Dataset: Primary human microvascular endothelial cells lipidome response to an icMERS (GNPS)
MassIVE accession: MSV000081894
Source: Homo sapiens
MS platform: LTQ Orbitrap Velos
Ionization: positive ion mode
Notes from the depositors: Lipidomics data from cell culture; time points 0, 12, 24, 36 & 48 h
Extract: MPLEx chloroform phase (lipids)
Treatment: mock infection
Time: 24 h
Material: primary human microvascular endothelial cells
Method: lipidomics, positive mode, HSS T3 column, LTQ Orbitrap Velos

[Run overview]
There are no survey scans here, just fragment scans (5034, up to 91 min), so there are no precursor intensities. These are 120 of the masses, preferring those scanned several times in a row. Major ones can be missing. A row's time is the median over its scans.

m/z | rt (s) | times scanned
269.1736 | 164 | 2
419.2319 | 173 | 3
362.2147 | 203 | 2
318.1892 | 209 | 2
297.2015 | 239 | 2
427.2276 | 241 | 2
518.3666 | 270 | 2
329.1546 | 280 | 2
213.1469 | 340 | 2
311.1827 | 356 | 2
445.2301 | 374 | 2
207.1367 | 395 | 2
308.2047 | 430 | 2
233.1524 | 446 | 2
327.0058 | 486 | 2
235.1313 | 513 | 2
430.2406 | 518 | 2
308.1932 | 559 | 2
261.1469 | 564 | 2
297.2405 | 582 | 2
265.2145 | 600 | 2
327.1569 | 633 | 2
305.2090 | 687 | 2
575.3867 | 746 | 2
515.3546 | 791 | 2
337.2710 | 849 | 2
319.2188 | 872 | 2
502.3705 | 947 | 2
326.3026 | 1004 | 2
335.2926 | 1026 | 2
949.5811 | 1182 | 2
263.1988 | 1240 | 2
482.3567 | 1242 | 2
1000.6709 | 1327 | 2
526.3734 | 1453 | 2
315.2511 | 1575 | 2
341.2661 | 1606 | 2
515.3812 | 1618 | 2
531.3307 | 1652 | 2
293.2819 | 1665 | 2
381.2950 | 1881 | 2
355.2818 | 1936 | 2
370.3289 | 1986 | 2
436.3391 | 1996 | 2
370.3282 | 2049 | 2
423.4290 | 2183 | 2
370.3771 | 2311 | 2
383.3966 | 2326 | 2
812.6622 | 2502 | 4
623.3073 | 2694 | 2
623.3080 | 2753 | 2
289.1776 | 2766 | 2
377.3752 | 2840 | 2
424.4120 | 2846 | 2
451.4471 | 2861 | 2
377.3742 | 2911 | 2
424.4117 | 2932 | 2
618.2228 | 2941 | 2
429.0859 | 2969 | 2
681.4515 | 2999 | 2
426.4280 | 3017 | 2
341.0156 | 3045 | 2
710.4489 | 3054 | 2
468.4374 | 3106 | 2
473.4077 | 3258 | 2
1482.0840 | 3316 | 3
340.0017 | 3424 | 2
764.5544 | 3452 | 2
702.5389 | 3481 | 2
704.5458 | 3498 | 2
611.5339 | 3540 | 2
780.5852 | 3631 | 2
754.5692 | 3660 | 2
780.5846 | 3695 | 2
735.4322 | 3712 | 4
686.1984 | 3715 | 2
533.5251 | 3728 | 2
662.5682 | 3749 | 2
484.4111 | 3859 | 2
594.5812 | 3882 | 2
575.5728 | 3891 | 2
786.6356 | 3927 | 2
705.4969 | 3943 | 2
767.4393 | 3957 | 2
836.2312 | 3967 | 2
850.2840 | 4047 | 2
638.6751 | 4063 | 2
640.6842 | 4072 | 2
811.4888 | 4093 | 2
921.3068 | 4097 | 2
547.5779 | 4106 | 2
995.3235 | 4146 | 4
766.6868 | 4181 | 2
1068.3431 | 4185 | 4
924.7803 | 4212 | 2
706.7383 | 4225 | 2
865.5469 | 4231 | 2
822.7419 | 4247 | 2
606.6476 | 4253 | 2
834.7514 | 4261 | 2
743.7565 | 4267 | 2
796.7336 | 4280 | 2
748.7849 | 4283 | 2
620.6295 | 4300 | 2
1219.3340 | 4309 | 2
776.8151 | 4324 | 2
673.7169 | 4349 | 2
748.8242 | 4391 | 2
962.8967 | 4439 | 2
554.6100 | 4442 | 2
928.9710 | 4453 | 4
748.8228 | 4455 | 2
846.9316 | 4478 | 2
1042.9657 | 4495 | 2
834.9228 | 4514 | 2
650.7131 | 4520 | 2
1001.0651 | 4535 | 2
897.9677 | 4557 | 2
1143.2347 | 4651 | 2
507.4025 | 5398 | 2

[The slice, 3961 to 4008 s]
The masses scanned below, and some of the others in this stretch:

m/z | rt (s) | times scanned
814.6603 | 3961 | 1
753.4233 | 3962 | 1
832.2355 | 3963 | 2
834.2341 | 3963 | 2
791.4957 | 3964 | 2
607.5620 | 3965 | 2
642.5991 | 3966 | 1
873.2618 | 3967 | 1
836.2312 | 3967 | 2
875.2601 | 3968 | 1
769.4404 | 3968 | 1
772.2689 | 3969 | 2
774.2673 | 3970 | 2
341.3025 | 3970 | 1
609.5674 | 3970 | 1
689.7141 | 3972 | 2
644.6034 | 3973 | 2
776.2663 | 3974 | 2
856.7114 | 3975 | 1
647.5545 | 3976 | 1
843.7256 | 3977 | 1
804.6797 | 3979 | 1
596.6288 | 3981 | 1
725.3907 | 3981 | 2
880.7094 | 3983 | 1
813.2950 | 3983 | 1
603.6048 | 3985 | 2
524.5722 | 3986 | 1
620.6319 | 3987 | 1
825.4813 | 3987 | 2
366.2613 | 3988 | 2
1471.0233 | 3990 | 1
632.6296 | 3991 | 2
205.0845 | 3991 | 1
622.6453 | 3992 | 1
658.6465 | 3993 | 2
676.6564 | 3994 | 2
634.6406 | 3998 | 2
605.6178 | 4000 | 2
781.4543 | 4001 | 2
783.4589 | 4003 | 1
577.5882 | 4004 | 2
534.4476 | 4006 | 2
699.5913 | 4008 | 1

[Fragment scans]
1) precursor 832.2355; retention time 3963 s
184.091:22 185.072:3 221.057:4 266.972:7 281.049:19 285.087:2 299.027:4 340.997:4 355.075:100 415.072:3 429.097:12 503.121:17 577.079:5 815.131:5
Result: Reads as siloxane background ion. A better scan would help confirm this. Estimated probability 0.93.

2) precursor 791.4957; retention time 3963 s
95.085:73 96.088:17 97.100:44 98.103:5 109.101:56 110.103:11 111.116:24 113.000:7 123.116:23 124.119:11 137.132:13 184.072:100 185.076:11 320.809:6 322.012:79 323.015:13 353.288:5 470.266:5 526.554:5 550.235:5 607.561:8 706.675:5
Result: By mass alone: 137.132 C10H17+, 123.116 C9H15+, 111.116 C8H15+, 109.101 C8H13+, 97.100 C7H13+, 95.085 C7H11+.

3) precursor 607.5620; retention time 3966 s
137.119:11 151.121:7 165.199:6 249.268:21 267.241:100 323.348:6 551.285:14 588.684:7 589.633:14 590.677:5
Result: Composition C39H75O4+; not identified further. A better scan would help confirm this.

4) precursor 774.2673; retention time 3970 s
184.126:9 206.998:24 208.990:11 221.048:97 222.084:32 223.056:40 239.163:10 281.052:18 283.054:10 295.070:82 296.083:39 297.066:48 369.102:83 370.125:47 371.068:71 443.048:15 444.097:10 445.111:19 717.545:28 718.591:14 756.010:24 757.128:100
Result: Reads as siloxane background ion. A better scan would help confirm this. Estimated probability 0.93.

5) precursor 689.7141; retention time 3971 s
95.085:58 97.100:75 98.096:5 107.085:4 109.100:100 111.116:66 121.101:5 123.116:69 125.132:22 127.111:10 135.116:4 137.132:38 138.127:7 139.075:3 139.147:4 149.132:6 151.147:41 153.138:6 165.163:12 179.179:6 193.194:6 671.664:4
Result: Tentative formulas, best first: C47H93O2+ 0.55. If right, neutral C47H92O2, [M+H]+. If C47H93O2+: assigned product ions: 193.194 C14H25+, 179.179 C13H23+, 165.163 C12H21+, 151.147 C11H19+, 149.132 C11H17+, 137.132 C10H17+, 127.111 C8H15O+, 125.132 C9H17+, 123.116 C9H15+, 121.101 C9H13+, 111.116 C8H15+, 109.100 C8H13+, 97.100 C7H13+, 95.085 C7H11+.

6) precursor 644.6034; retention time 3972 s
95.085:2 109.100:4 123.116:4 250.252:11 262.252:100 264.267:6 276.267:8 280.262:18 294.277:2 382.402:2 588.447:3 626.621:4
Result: Tentative formulas, best first: C41H78N3O2+ 0.33.

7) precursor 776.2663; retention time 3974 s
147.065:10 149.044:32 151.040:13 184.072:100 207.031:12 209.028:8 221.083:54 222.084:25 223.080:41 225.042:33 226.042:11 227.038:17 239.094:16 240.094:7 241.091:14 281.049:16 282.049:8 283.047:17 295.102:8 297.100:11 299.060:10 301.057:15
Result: Reads as siloxane background ion. A better scan would help confirm this. Estimated probability 0.93.

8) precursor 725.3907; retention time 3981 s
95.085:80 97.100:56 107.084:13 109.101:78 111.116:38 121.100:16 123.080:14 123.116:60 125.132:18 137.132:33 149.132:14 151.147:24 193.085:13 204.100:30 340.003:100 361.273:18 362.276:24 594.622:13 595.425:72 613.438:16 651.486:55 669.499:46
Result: By mass alone: 151.147 C11H19+, 149.132 C11H17+, 137.132 C10H17+, 125.132 C9H17+, 123.116 C9H15+, 123.080 C8H11O+, 121.100 C9H13+, 111.116 C8H15+, 109.101 C8H13+, 107.084 C8H11+, 97.100 C7H13+, 95.085 C7H11+.

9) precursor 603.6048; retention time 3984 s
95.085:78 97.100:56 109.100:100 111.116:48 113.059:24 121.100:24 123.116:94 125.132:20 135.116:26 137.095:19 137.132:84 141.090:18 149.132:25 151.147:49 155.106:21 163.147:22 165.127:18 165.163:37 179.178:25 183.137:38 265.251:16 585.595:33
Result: Precursor ion composition C41H79O2+; no structure assigned.
Assigned peaks: 95.085 C7H11+ | 97.100 C7H13+ | 109.100 C8H13+ | 111.116 C8H15+ | 113.059 C6H9O2+ | 121.100 C9H13+ | 123.116 C9H15+ | 125.132 C9H17+ | 135.116 C10H15+ | 137.095 C9H13O+ | 137.132 C10H17+ | 141.090 C8H13O2+ | 149.132 C11H17+ | 151.147 C11H19+ | 155.106 C9H15O2+ | 163.147 C12H19+ | 165.127 C11H17O+ | 165.163 C12H21+ | 179.178 C13H23+ | 183.137 C11H19O2+ | 265.251 C18H33O+ | 585.595 C41H77O+ (loss of H2O)

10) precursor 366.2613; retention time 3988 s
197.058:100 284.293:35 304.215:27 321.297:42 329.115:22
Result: Best ion formula, uncertain: C21H36NO4+.

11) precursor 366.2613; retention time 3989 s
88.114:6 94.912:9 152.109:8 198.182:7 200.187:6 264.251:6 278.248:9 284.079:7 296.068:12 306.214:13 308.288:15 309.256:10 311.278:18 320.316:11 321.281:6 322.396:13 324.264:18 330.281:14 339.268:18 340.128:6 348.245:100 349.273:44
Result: Best ion formula, uncertain: C21H36NO4+.

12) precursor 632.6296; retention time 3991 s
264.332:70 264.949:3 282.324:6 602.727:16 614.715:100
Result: Composition C42H82NO2+; not identified further. A better scan would help confirm this. Some main peaks are unassigned, so the spectrum may be mixed.

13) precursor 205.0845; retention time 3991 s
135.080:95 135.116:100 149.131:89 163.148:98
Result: Best ion formula, uncertain: C12H13O3+. A better scan would help confirm this.

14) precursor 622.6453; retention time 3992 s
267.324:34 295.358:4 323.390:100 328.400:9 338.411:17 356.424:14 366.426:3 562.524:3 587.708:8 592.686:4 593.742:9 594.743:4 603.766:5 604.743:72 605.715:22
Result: Composition C41H84NO2+; not identified further. A better scan would help confirm this.

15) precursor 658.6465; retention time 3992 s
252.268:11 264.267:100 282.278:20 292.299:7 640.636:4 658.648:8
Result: Cer 18:1;O2/26:1, C44H85NO3, [M+H-H2O]+; ceramide by its class-specific fragments.
Assigned peaks: 252.268 C17H34N+ | 264.267 C18H34N+ | 282.278 C18H36NO+ | 292.299 C20H38N+ | 658.648 C44H84NO2+ precursor

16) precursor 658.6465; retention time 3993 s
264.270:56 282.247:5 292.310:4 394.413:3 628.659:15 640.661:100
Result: Best ion formula, uncertain: C44H84NO2+. A better scan would help confirm this. Some main peaks are unassigned, so the spectrum may be mixed.

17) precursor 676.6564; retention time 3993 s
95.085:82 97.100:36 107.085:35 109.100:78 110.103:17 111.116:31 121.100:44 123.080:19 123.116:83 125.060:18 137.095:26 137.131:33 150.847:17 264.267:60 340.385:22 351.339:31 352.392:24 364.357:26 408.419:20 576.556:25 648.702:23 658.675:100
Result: Composition C44H86NO3+; not identified further. Estimated probability 1.00.
Assigned peaks: 95.085 C7H11+ | 97.100 C7H13+ | 107.085 C8H11+ | 109.100 C8H13+ | 111.116 C8H15+ | 121.100 C9H13+ | 123.080 C8H11O+ | 123.116 C9H15+ | 137.095 C9H13O+ | 137.131 C10H17+ | 264.267 C18H34N+ | 352.392 C24H50N+ | 408.419 C27H54NO+

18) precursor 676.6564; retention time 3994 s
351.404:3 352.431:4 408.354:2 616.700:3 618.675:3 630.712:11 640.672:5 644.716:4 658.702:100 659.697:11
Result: Composition C44H86NO3+; not identified further. A better scan would help confirm this. Some main peaks are unassigned, so the spectrum may be mixed.

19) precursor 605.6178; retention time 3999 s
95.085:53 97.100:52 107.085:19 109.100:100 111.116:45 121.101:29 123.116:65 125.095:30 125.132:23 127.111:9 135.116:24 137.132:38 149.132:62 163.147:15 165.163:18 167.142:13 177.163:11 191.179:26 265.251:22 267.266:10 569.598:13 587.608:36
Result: C41H81O2+; most likely C41H80O2 as [M+H]+. No structure assigned. Estimated probability 0.76.
Assigned peaks: 95.085 C7H11+ | 97.100 C7H13+ | 107.085 C8H11+ | 109.100 C8H13+ | 111.116 C8H15+ | 121.101 C9H13+ | 123.116 C9H15+ | 125.095 C8H13O+ | 125.132 C9H17+ | 127.111 C8H15O+ | 135.116 C10H15+ | 137.132 C10H17+ | 149.132 C11H17+ | 163.147 C12H19+ | 165.163 C12H21+ | 167.142 C11H19O+ | 177.163 C13H21+ | 191.179 C14H23+ | 265.251 C18H33O+ | 267.266 C18H35O+ | 569.598 C41H77+ (loss of 2 H2O) | 587.608 C41H79O+ (loss of H2O)

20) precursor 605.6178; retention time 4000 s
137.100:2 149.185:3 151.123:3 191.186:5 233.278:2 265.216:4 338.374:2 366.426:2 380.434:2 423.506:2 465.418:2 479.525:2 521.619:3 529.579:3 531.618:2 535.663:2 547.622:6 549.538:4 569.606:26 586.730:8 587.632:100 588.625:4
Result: Best ion formula, uncertain: C41H81O2+. A better scan would help confirm this.

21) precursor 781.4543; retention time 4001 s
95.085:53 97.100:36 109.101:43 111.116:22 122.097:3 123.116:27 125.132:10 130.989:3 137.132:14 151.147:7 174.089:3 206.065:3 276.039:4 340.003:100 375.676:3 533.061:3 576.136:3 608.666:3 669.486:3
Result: By mass alone: 151.147 C11H19+, 137.132 C10H17+, 125.132 C9H17+, 123.116 C9H15+, 111.116 C8H15+, 109.101 C8H13+, 97.100 C7H13+, 95.085 C7H11+.

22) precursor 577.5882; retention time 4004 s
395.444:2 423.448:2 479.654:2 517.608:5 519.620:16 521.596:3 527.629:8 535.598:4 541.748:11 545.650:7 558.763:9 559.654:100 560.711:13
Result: Reads as inorganic or metal-containing ion. Estimated probability 0.65.

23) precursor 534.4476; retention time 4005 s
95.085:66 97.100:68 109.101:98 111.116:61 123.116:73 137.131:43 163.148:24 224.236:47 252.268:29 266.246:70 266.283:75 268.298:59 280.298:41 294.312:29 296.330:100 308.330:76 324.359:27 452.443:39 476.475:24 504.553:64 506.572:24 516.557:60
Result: Best ion formula, uncertain: C33H60NO4+. Estimated probability 0.76.
Assigned peaks: 95.085 C7H11+ | 97.100 C7H13+ | 109.101 C8H13+ | 111.116 C8H15+ | 123.116 C9H15+ | 137.131 C10H17+ | 163.148 C12H19+ | 224.236 C15H30N+ | 252.268 C17H34N+ | 266.246 C17H32NO+ | 266.283 C18H36N+ | 268.298 C18H38N+ | 280.298 C19H38N+ | 296.330 C20H42N+ | 308.330 C21H42N+ | 324.359 C22H46N+ | 452.443 C29H58NO2+ (loss of C4H2O2)

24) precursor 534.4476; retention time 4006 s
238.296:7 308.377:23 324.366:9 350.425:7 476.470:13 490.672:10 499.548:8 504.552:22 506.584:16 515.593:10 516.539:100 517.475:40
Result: Best ion formula, uncertain: C33H60NO4+. A better scan would help confirm this.

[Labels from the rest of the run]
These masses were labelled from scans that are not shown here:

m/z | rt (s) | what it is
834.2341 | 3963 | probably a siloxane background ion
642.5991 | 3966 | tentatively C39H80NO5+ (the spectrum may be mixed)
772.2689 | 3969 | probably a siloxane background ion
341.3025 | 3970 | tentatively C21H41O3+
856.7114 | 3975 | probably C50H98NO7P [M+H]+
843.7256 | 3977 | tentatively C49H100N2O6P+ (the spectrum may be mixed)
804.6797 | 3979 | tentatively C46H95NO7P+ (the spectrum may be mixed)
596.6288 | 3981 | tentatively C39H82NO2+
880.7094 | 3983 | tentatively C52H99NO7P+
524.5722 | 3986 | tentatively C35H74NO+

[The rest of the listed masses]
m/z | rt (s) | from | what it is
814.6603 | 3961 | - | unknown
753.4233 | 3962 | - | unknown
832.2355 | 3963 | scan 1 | probably a siloxane background ion
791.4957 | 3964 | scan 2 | unknown
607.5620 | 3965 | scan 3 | probably C39H75O4+
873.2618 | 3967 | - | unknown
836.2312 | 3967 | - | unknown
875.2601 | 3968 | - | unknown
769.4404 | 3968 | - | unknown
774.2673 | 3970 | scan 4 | probably a siloxane background ion
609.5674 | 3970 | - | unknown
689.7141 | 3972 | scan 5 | unknown
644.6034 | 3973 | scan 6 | unknown
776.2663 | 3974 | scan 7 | probably a siloxane background ion
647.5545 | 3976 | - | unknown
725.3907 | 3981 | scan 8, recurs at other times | unknown (perhaps background, or a peak's tail)
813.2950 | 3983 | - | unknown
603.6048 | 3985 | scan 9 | C41H79O2+
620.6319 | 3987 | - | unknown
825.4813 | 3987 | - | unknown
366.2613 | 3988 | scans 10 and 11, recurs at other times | tentatively C21H36NO4+ (perhaps background, or a peak's tail)
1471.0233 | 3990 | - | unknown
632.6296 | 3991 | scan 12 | probably C42H82NO2+ (the spectrum may be mixed)
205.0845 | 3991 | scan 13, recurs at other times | tentatively C12H13O3+ (perhaps background, or a peak's tail)
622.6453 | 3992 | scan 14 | probably C41H84NO2+
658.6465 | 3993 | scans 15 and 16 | Cer 18:1;O2/26:1, C44H85NO3 [M+H-H2O]+
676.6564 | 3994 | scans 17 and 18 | C44H86NO3+
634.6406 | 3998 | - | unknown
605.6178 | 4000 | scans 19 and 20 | probably C41H80O2 [M+H]+
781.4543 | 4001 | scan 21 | unknown
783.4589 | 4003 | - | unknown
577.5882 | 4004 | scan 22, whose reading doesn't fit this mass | unknown
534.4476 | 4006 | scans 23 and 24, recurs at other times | tentatively C33H60NO4+ (perhaps background, or a peak's tail)
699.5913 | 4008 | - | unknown